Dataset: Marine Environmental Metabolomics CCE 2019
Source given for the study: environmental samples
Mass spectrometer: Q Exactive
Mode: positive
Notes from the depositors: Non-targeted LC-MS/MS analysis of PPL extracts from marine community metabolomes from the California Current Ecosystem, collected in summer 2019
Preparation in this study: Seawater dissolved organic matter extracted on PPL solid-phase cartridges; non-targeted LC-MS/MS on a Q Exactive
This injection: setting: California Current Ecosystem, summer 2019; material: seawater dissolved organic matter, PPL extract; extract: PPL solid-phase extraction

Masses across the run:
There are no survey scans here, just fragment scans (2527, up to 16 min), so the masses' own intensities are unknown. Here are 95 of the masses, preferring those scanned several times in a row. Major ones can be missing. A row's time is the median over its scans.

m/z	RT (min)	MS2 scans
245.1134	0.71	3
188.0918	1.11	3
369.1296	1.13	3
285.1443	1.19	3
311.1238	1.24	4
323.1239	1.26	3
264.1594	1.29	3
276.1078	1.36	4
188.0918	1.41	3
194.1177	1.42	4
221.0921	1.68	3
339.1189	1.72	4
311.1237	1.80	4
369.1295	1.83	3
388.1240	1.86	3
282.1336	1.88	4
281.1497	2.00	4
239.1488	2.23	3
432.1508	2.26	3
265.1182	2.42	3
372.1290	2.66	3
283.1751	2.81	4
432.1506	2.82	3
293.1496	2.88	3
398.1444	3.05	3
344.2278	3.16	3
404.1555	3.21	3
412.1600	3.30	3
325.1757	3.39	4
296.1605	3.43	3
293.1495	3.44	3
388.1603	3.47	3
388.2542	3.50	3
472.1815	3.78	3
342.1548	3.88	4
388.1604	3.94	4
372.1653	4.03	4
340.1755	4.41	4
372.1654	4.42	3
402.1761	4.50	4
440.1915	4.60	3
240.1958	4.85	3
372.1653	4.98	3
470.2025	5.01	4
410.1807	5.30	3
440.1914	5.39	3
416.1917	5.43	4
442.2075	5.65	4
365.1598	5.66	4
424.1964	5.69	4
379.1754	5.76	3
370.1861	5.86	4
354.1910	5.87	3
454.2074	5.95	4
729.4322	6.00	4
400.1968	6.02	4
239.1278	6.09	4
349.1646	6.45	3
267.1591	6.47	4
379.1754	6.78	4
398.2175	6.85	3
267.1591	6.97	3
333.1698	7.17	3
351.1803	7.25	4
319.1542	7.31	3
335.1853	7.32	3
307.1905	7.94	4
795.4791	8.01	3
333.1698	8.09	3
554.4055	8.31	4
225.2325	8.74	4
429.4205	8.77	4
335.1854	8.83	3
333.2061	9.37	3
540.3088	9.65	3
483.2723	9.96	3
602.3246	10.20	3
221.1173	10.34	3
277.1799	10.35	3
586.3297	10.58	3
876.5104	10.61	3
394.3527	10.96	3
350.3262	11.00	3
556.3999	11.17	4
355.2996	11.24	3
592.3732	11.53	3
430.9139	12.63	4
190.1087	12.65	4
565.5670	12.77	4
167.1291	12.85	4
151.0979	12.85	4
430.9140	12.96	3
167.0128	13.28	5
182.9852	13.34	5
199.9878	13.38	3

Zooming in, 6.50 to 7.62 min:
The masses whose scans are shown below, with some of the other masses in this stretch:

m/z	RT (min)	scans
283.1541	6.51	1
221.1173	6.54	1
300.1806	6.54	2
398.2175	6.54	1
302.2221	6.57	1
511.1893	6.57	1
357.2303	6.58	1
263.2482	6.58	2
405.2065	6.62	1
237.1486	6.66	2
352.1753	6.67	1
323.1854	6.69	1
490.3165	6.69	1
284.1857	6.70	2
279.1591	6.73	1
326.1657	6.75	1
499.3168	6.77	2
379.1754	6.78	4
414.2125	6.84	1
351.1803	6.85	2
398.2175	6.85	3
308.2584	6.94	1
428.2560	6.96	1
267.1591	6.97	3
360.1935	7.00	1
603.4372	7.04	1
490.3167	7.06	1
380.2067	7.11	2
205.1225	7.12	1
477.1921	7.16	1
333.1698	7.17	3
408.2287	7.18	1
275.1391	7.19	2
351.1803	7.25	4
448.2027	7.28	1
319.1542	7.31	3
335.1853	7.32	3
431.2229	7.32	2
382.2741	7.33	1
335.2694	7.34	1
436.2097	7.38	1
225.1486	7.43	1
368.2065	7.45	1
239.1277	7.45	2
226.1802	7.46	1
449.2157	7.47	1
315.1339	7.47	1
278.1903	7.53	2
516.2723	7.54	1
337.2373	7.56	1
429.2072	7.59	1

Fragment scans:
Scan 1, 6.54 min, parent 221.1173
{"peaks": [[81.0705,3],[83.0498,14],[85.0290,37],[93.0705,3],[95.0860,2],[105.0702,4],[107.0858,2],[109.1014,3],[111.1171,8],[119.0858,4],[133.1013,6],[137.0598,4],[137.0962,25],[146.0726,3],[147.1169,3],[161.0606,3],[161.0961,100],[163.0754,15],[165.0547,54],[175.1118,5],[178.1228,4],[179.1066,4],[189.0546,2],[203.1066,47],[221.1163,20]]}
The ion is C13H17O3+. (p = 1.00).
Annotated peaks:
- 221.1163 C13H17O3+ precursor
- 203.1066 C13H15O2+ (loss of H2O)
- 175.1118 C12H15O+ (loss of CH2O2)
- 165.0547 C9H9O3+ (loss of C4H8)
- 163.0754 C10H11O2+ (loss of C3H6O)
- 161.0961 C11H13O+ (loss of C2H4O2)
- 137.0962 C9H13O+ (loss of C4H4O2)
- 137.0598 C8H9O2+ (loss of C5H8O)
- 85.0290 C4H5O2+
- 83.0498 C5H7O+

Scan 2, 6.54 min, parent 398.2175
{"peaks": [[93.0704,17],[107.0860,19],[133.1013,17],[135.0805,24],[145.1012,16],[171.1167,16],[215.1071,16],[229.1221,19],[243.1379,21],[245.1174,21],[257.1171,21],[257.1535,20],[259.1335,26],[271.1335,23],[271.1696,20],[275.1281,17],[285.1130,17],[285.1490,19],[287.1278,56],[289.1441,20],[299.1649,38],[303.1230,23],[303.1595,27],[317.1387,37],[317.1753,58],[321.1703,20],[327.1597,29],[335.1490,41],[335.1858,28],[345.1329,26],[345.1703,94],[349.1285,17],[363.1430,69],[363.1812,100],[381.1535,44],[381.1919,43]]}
Ion C20H32NO7+, likely [M+NH4]+ of C20H28O7; structure open. (p = 0.97).
Annotated peaks:
- 381.1919 C20H29O7+ (loss of NH3)
- 363.1812 C20H27O6+ (loss of H2O + NH3)
- 345.1703 C20H25O5+ (loss of 2 H2O + NH3)
- 335.1858 C19H27O5+ (loss of CH5NO2)
- 335.1490 C18H23O6+
- 327.1597 C20H23O4+
- 321.1703 C18H25O5+ (loss of C2H7NO2)
- 317.1753 C19H25O4+
- 317.1387 C18H21O5+
- 303.1595 C18H23O4+
- 303.1230 C17H19O5+
- 299.1649 C19H23O3+
- 289.1441 C17H21O4+
- 287.1278 C17H19O4+
- 285.1490 C18H21O3+
- 285.1130 C17H17O4+
- 271.1696 C18H23O2+
- 271.1335 C17H19O3+
- 257.1535 C17H21O2+
- 215.1071 C14H15O2+
- 171.1167 C13H15+
- 135.0805 C9H11O+
- 107.0860 C8H11+
- 93.0704 C7H9+

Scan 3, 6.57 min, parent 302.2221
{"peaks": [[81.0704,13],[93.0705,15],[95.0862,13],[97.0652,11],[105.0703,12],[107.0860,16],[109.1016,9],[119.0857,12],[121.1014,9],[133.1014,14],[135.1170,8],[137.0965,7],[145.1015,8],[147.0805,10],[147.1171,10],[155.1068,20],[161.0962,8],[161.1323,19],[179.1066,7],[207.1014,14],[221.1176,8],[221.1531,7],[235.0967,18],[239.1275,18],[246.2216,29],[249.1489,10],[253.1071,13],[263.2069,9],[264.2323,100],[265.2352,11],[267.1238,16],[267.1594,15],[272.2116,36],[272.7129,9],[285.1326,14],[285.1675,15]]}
Neutral losses: CH2O to 272.2116. By mass alone: 147.1171 C11H15+, 137.0965 C9H13O+, 135.1170 C10H15+, 119.0857 C9H11+, 109.1016 C8H13+, 107.0860 C8H11+, 105.0703 C8H9+, 97.0652 C6H9O+, 95.0862 C7H11+, 93.0705 C7H9+, 81.0704 C6H9+.

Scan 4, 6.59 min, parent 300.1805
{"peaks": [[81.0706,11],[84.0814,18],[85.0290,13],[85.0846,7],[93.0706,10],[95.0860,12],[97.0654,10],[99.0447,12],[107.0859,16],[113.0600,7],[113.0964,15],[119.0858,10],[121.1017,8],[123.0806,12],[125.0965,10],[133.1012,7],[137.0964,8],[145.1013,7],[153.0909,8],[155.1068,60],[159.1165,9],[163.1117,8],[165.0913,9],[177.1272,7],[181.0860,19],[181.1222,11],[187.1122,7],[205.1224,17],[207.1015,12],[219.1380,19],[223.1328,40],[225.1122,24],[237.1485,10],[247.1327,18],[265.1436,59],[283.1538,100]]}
The ion is C15H26NO5+. (p = 1.00).
Annotated peaks:
- 283.1538 C15H23O5+ (loss of NH3)
- 265.1436 C15H21O4+ (loss of H2O + NH3)
- 247.1327 C15H19O3+ (loss of 2 H2O + NH3)
- 237.1485 C14H21O3+ (loss of CH5NO2)
- 225.1122 C12H17O4+ (loss of C3H9NO)
- 223.1328 C13H19O3+ (loss of C2H7NO2)
- 219.1380 C14H19O2+
- 207.1015 C12H15O3+
- 205.1224 C13H17O2+
- 187.1122 C13H15O+
- 181.1222 C11H17O2+
- 181.0860 C10H13O3+
- 177.1272 C12H17O+
- 165.0913 C10H13O2+
- 163.1117 C11H15O+
- 159.1165 C12H15+
- 155.1068 C9H15O2+
- 153.0909 C9H13O2+
- 137.0964 C9H13O+
- 125.0965 C8H13O+
- 123.0806 C8H11O+
- 119.0858 C9H11+
- 113.0964 C7H13O+
- 113.0600 C6H9O2+
- 107.0859 C8H11+
- 99.0447 C5H7O2+
- 97.0654 C6H9O+
- 95.0860 C7H11+
- 93.0706 C7H9+
- 85.0290 C4H5O2+
- 81.0706 C6H9+

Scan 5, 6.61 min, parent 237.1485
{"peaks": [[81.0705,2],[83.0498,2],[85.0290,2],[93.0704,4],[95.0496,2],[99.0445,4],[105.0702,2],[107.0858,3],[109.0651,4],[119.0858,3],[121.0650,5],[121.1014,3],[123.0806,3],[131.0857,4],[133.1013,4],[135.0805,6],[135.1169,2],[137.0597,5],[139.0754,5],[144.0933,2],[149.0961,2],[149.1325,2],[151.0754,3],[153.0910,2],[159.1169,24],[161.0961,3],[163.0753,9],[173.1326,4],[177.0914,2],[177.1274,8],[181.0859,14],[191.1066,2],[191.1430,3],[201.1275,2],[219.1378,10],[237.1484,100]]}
Ion C14H21O3+, likely [M+H]+ of C14H20O3; structure open. (p = 0.90).
Annotated peaks:
- 237.1484 C14H21O3+ precursor
- 219.1378 C14H19O2+ (loss of H2O)
- 201.1275 C14H17O+ (loss of 2 H2O)
- 191.1430 C13H19O+ (loss of CH2O2)
- 191.1066 C12H15O2+ (loss of C2H6O)
- 181.0859 C10H13O3+ (loss of C4H8)
- 177.1274 C12H17O+ (loss of C2H4O2)
- 177.0914 C11H13O2+ (loss of C3H8O)
- 173.1326 C13H17+ (loss of CH2O2 + H2O)
- 163.0753 C10H11O2+ (loss of C4H10O)
- 161.0961 C11H13O+ (loss of C3H8O2)
- 159.1169 C12H15+ (loss of C2H6O3)
- 153.0910 C9H13O2+ (loss of C5H8O)
- 151.0754 C9H11O2+ (loss of C5H10O)
- 149.1325 C11H17+ (loss of C3H4O3)
- 149.0961 C10H13O+ (loss of C4H8O2)
- 139.0754 C8H11O2+ (loss of C6H10O)
- 137.0597 C8H9O2+
- 135.1169 C10H15+
- 135.0805 C9H11O+
- 131.0857 C10H11+
- 123.0806 C8H11O+
- 121.0650 C8H9O+
- 119.0858 C9H11+
- 109.0651 C7H9O+
- 107.0858 C8H11+
- 105.0702 C8H9+
- 99.0445 C5H7O2+
- 95.0496 C6H7O+
- 93.0704 C7H9+
- 85.0290 C4H5O2+
- 83.0498 C5H7O+
- 81.0705 C6H9+

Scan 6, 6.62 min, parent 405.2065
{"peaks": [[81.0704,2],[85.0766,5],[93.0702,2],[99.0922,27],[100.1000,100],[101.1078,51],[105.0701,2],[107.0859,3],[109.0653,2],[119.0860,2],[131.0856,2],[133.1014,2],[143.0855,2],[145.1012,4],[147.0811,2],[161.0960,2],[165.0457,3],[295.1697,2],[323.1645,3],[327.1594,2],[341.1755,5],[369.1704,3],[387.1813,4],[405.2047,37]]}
By mass alone: 101.1078 C5H13N2+, 99.0922 C5H11N2+, 85.0766 C4H9N2+.

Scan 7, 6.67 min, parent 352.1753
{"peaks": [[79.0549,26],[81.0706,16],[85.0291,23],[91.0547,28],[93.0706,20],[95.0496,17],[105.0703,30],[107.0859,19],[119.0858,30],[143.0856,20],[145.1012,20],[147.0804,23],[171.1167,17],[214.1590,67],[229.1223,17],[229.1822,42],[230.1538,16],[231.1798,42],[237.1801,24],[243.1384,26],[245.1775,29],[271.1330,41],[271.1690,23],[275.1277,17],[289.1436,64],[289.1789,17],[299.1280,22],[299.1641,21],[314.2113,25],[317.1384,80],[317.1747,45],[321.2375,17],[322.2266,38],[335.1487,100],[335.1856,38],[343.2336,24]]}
The ion is C18H26NO6+. (p = 0.99).
Annotated peaks:
- 335.1487 C18H23O6+ (loss of NH3)
- 317.1384 C18H21O5+ (loss of H2O + NH3)
- 299.1280 C18H19O4+ (loss of 2 H2O + NH3)
- 289.1436 C17H21O4+ (loss of CH5NO2)
- 275.1277 C16H19O4+ (loss of C2H7NO2)
- 271.1330 C17H19O3+
- 245.1775 C16H23NO+•
- 243.1384 C16H19O2+
- 230.1538 C15H20NO+
- 229.1822 C16H23N+•
- 229.1223 C15H17O2+
- 214.1590 C15H20N+
- 171.1167 C13H15+
- 147.0804 C10H11O+
- 143.0856 C11H11+
- 119.0858 C9H11+
- 107.0859 C8H11+
- 105.0703 C8H9+
- 95.0496 C6H7O+
- 93.0706 C7H9+
- 91.0547 C7H7+
- 85.0291 C4H5O2+
- 81.0706 C6H9+
- 79.0549 C6H7+

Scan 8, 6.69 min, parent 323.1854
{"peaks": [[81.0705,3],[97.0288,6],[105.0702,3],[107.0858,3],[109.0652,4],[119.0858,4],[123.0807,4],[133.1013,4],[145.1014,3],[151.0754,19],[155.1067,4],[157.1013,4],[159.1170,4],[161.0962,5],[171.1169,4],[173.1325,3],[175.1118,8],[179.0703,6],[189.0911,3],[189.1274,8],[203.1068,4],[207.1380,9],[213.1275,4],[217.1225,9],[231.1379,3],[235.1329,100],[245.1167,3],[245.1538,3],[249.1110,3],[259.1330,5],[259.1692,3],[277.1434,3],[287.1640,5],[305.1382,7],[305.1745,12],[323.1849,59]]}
The ion is C18H27O5+. (p = 1.00).
Annotated peaks:
- 323.1849 C18H27O5+ precursor
- 305.1745 C18H25O4+ (loss of H2O)
- 287.1640 C18H23O3+ (loss of 2 H2O)
- 259.1330 C16H19O3+
- 235.1329 C14H19O3+ (loss of C4H8O2)
- 217.1225 C14H17O2+
- 207.1380 C13H19O2+
- 189.1274 C13H17O+
- 179.0703 C10H11O3+
- 175.1118 C12H15O+
- 161.0962 C11H13O+
- 151.0754 C9H11O2+
- 123.0807 C8H11O+
- 119.0858 C9H11+
- 97.0288 C5H5O2+

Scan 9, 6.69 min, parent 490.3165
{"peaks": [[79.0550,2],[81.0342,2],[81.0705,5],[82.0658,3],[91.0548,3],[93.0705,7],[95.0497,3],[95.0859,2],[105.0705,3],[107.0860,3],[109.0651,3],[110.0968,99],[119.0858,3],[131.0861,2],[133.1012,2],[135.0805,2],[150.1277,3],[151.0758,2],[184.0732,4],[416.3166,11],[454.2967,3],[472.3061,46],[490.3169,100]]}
The ion is C28H44NO6+. (p = 1.00).
Annotated peaks:
- 490.3169 C28H44NO6+ precursor
- 472.3061 C28H42NO5+ (loss of H2O)
- 416.3166 C26H42NO3+ (loss of C2H2O3)
- 110.0968 C7H12N+
- 93.0705 C7H9+
- 81.0705 C6H9+

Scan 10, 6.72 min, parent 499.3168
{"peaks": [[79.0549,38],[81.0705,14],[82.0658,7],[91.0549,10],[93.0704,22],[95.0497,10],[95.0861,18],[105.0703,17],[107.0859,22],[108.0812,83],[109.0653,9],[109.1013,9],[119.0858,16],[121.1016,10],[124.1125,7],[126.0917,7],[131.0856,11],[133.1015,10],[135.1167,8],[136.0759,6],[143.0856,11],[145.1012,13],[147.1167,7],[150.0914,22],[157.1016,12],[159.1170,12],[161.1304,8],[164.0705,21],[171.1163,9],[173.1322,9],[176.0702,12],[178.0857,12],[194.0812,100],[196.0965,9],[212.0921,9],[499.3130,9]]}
Ion formula probably C29H43N2O5+. (p = 0.82).
Annotated peaks:
- 499.3130 C29H43N2O5+ precursor
- 212.0921 C10H14NO4+
- 196.0965 C10H14NO3+
- 194.0812 C10H12NO3+
- 176.0702 C10H10NO2+
- 173.1322 C13H17+
- 171.1163 C13H15+
- 164.0705 C9H10NO2+
- 159.1170 C12H15+
- 157.1016 C12H13+
- 150.0914 C9H12NO+
- 147.1167 C11H15+
- 143.0856 C11H11+
- 136.0759 C8H10NO+
- 135.1167 C10H15+
- 131.0856 C10H11+
- 126.0917 C7H12NO+
- 124.1125 C8H14N+
- 119.0858 C9H11+
- 109.1013 C8H13+
- 109.0653 C7H9O+
- 108.0812 C7H10N+
- 107.0859 C8H11+
- 105.0703 C8H9+
- 95.0861 C7H11+
- 95.0497 C6H7O+
- 93.0704 C7H9+
- 91.0549 C7H7+
- 82.0658 C5H8N+
- 81.0705 C6H9+
- 79.0549 C6H7+

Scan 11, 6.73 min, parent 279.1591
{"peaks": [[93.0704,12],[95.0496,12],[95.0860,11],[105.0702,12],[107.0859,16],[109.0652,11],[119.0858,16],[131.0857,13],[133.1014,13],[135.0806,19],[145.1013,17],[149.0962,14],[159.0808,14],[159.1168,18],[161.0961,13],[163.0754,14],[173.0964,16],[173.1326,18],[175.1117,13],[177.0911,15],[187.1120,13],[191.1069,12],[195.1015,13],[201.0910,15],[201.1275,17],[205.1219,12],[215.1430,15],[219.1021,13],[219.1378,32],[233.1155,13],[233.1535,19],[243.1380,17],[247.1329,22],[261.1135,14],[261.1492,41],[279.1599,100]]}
Ion C16H23O4+, likely [M+H]+ of C16H22O4; structure open. (p = 0.88).
Annotated peaks:
- 279.1599 C16H23O4+ precursor
- 261.1492 C16H21O3+ (loss of H2O)
- 247.1329 C15H19O3+ (loss of CH4O)
- 243.1380 C16H19O2+ (loss of 2 H2O)
- 233.1535 C15H21O2+ (loss of CH2O2)
- 219.1378 C14H19O2+ (loss of C2H4O2)
- 219.1021 C13H15O3+ (loss of C3H8O)
- 215.1430 C15H19O+ (loss of CH2O2 + H2O)
- 205.1219 C13H17O2+ (loss of C3H6O2)
- 201.1275 C14H17O+ (loss of C2H6O3)
- 201.0910 C13H13O2+
- 195.1015 C11H15O3+ (loss of C5H8O)
- 191.1069 C12H15O2+ (loss of C4H8O2)
- 187.1120 C13H15O+ (loss of C3H8O3)
- 177.0911 C11H13O2+
- 175.1117 C12H15O+
- 173.1326 C13H17+
- 173.0964 C12H13O+
- 163.0754 C10H11O2+
- 161.0961 C11H13O+
- 159.1168 C12H15+
- 159.0808 C11H11O+
- 149.0962 C10H13O+
- 135.0806 C9H11O+
- 131.0857 C10H11+
- 119.0858 C9H11+
- 109.0652 C7H9O+
- 107.0859 C8H11+
- 105.0702 C8H9+
- 95.0860 C7H11+
- 95.0496 C6H7O+
- 93.0704 C7H9+

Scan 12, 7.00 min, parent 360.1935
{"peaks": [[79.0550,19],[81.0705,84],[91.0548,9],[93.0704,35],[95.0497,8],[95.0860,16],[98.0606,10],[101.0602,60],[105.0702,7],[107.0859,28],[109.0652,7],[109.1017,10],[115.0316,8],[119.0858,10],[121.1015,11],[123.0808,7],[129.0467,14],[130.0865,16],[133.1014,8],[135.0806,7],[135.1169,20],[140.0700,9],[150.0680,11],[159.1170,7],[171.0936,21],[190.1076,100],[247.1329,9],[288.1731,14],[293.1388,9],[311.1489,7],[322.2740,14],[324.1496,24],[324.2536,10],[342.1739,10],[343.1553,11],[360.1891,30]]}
Candidate ion formulas, none certain: C17H31NO5P+, score 0.59. The first would be C17H30NO5P as [M+H]+. Under C17H31NO5P+: fragments: 288.1731 C14H27NO3P+, 159.1170 C12H15+, 140.0700 C7H10NO2+, 135.1169 C10H15+, 135.0806 C9H11O+, 130.0865 C6H12NO2+, 123.0808 C8H11O+, 119.0858 C9H11+, 109.1017 C8H13+, 109.0652 C7H9O+, 107.0859 C8H11+, 105.0702 C8H9+, 101.0602 C5H9O2+, 98.0606 C5H8NO+, 95.0860 C7H11+, 95.0497 C6H7O+, 93.0704 C7H9+, 91.0548 C7H7+, 81.0705 C6H9+, 79.0550 C6H7+.

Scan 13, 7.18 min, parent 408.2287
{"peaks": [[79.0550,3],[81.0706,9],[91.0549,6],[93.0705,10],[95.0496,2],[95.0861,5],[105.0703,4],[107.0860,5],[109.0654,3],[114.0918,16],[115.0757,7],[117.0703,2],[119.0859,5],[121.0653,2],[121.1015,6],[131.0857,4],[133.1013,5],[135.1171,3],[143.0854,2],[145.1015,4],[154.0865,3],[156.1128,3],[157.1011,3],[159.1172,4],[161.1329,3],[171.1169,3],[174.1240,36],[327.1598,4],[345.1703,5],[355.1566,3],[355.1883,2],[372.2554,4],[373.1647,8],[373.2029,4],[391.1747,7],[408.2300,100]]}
By mass alone: 174.1240 C7H16N3O2+, 171.1169 C13H15+, 161.1329 C12H17+, 159.1172 C12H15+, 157.1011 C12H13+, 154.0865 C8H12NO2+, 143.0854 C11H11+, 135.1171 C10H15+, 131.0857 C10H11+, 121.0653 C8H9O+, 119.0859 C9H11+, 117.0703 C9H9+, 115.0757 C6H11O2+, 114.0918 C6H12NO+, 109.0654 C7H9O+, 107.0860 C8H11+, 105.0703 C8H9+, 95.0861 C7H11+, 95.0496 C6H7O+, 93.0705 C7H9+, 91.0549 C7H7+, 81.0706 C6H9+, 79.0550 C6H7+. Candidate ion formulas, none certain: C24H30N3O3+, score 0.15.

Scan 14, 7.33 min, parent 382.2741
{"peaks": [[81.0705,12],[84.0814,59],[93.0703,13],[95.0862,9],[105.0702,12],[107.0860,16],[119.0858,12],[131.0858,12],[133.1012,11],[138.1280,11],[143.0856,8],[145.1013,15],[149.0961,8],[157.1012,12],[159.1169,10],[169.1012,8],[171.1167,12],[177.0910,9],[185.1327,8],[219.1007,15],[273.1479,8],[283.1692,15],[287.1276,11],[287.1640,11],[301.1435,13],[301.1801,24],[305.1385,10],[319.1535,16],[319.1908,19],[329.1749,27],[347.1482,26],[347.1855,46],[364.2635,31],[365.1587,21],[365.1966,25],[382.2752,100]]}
Ion formula probably C25H36NO2+. (p = 0.65).
Candidates for C25H35NO2 [M+H]+, with the chance of each:
- CNC1C2C=CC34C(O)C5C=CC6CC5(C)CC(O)(C6)C3(C2)CC42CCCC12 13%
- other 87%
Annotated peaks:
- 382.2752 C25H36NO2+ precursor
- 364.2635 C25H34NO+ (loss of H2O)
- 283.1692 C19H23O2+ (loss of C6H13N)
- 185.1327 C14H17+
- 177.0910 C11H13O2+
- 171.1167 C13H15+
- 169.1012 C13H13+
- 159.1169 C12H15+
- 157.1012 C12H13+
- 149.0961 C10H13O+
- 143.0856 C11H11+
- 138.1280 C9H16N+
- 131.0858 C10H11+
- 119.0858 C9H11+
- 107.0860 C8H11+
- 105.0702 C8H9+
- 95.0862 C7H11+
- 93.0703 C7H9+
- 84.0814 C5H10N+
- 81.0705 C6H9+

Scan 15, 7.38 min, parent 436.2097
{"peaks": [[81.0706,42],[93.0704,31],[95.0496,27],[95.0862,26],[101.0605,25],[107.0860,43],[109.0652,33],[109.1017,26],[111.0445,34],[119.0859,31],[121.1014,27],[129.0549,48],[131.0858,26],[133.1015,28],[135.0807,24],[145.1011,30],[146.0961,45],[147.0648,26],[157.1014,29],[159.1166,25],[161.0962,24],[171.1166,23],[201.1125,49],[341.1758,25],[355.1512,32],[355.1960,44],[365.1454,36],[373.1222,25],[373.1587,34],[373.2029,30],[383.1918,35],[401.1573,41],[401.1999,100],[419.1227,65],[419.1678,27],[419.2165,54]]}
By mass alone: 157.1014 C12H13+, 135.0807 C9H11O+, 131.0858 C10H11+, 129.0549 C6H9O3+, 119.0859 C9H11+, 111.0445 C6H7O2+, 109.1017 C8H13+, 109.0652 C7H9O+, 107.0860 C8H11+, 101.0605 C5H9O2+, 95.0862 C7H11+, 95.0496 C6H7O+, 93.0704 C7H9+, 81.0706 C6H9+.

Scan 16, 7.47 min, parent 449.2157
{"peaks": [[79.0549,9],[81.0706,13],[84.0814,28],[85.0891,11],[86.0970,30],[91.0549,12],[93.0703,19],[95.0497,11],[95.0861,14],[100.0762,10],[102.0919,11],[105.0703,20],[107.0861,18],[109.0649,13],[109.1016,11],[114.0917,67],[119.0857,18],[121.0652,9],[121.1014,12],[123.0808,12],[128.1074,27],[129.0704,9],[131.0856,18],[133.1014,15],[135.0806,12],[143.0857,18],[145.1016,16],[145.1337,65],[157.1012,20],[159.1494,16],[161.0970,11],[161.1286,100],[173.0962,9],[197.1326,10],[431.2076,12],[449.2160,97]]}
By mass alone: 161.1286 C7H17N2O2+, 159.1494 C8H19N2O+, 157.1012 C12H13+, 145.1337 C7H17N2O+, 143.0857 C11H11+, 135.0806 C9H11O+, 131.0856 C10H11+, 129.0704 C10H9+, 128.1074 C7H14NO+, 123.0808 C8H11O+, 121.0652 C8H9O+, 119.0857 C9H11+, 114.0917 C6H12NO+, 109.1016 C8H13+, 109.0649 C7H9O+, 107.0861 C8H11+, 105.0703 C8H9+, 102.0919 C5H12NO+, 100.0762 C5H10NO+, 95.0861 C7H11+, 95.0497 C6H7O+, 93.0703 C7H9+, 91.0549 C7H7+, 86.0970 C5H12N+, 84.0814 C5H10N+, 81.0706 C6H9+, 79.0549 C6H7+. Candidate ion formulas, none certain: C23H30N4NaO4+, score 0.09.

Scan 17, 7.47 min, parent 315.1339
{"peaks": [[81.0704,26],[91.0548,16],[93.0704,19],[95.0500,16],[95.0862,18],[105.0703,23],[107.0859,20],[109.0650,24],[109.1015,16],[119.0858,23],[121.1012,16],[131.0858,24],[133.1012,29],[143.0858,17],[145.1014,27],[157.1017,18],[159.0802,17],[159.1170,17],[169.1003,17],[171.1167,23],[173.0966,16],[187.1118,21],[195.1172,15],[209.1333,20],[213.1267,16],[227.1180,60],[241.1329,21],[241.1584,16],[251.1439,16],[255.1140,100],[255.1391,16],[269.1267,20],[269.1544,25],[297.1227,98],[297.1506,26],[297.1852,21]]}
Neutral losses: C2H4O2 to 255.1140. By mass alone: 171.1167 C13H15+, 159.1170 C12H15+, 157.1017 C12H13+, 143.0858 C11H11+, 131.0858 C10H11+, 119.0858 C9H11+, 109.1015 C8H13+, 109.0650 C7H9O+, 107.0859 C8H11+, 105.0703 C8H9+, 95.0862 C7H11+, 95.0500 C6H7O+, 93.0704 C7H9+, 91.0548 C7H7+, 81.0704 C6H9+.

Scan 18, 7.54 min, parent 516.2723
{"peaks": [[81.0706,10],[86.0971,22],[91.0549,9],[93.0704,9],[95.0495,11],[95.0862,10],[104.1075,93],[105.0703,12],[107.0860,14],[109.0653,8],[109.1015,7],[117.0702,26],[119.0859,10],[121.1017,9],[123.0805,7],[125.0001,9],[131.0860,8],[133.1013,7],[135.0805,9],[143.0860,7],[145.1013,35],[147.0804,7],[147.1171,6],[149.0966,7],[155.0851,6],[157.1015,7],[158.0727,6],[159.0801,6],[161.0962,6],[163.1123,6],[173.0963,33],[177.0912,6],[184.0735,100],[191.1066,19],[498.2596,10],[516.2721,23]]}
Ion formula probably C25H43NO8P+. (p = 0.56).
Annotated peaks:
- 516.2721 C25H43NO8P+ precursor
- 191.1066 C12H15O2+
- 184.0735 C5H15NO4P+
- 177.0912 C11H13O2+
- 173.0963 C12H13O+
- 163.1123 C11H15O+
- 161.0962 C11H13O+
- 159.0801 C11H11O+
- 157.1015 C12H13+
- 155.0851 C12H11+
- 149.0966 C10H13O+
- 147.1171 C11H15+
- 147.0804 C10H11O+
- 143.0860 C11H11+
- 135.0805 C9H11O+
- 131.0860 C10H11+
- 125.0001 C2H6O4P+
- 123.0805 C8H11O+
- 119.0859 C9H11+
- 117.0702 C9H9+
- 109.1015 C8H13+
- 109.0653 C7H9O+
- 107.0860 C8H11+
- 105.0703 C8H9+
- 104.1075 C5H14NO+
- 95.0862 C7H11+
- 95.0495 C6H7O+
- 93.0704 C7H9+
- 91.0549 C7H7+
- 86.0971 C5H12N+
- 81.0706 C6H9+

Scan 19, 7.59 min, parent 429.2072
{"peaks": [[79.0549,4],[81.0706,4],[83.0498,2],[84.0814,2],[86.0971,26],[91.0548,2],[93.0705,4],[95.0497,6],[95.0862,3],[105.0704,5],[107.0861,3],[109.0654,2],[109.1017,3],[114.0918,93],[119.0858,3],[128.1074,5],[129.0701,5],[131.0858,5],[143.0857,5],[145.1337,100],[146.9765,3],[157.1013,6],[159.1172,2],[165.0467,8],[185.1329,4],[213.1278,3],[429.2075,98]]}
By mass alone: 157.1013 C12H13+, 145.1337 C7H17N2O+, 131.0858 C10H11+, 129.0701 C10H9+, 128.1074 C7H14NO+, 114.0918 C6H12NO+, 105.0704 C8H9+, 95.0497 C6H7O+, 86.0971 C5H12N+. Candidate ion formulas, none certain: C22H35Cl2N2O2+, score 0.30.

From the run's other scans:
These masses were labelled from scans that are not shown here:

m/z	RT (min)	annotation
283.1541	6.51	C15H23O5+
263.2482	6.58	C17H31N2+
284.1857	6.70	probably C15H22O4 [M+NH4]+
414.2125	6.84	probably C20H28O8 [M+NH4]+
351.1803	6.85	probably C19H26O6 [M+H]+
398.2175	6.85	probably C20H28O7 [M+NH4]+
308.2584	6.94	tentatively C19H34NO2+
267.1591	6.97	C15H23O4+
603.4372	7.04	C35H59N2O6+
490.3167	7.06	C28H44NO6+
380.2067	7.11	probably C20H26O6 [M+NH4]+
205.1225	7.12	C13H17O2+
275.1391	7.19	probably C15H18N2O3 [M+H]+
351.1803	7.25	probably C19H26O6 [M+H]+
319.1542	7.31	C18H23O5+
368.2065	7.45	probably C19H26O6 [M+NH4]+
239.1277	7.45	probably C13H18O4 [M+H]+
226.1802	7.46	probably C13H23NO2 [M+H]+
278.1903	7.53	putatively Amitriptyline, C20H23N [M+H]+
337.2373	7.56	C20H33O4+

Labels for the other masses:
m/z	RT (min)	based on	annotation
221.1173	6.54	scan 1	C13H17O3+
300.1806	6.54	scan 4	C15H26NO5+
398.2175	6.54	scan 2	probably C20H28O7 [M+NH4]+
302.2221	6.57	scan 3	unknown
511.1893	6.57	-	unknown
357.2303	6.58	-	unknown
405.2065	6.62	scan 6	unknown
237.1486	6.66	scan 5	probably C14H20O3 [M+H]+
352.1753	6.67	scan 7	C18H26NO6+
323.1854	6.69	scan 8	C18H27O5+
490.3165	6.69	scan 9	C28H44NO6+
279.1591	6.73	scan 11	probably C16H22O4 [M+H]+
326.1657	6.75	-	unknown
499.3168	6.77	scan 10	tentatively C29H43N2O5+
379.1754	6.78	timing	probably [M+H-H2O]+ of the molecule that gives 414.2125 (C20H28O8)
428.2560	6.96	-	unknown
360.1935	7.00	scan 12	unknown
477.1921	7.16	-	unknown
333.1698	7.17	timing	probably [M+H-H2O]+ of the molecule that gives 351.1803 (C19H26O6)
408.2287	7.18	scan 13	unknown
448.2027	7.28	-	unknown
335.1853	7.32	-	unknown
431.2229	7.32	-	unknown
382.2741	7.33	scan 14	tentatively C25H36NO2+
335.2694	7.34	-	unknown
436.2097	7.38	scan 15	unknown
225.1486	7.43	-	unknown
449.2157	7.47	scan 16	unknown
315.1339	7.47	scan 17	unknown
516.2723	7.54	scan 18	tentatively C25H43NO8P+
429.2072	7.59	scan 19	unknown

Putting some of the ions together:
- At 6.84 min, 2 masses probably come from one molecule, C20H28O8: 414.2125 [M+NH4]+ and 379.1754 [M+H-H2O]+.
- At 7.25 min, 2 masses probably come from one molecule, C19H26O6: 351.1803 [M+H]+ and 333.1698 [M+H-H2O]+.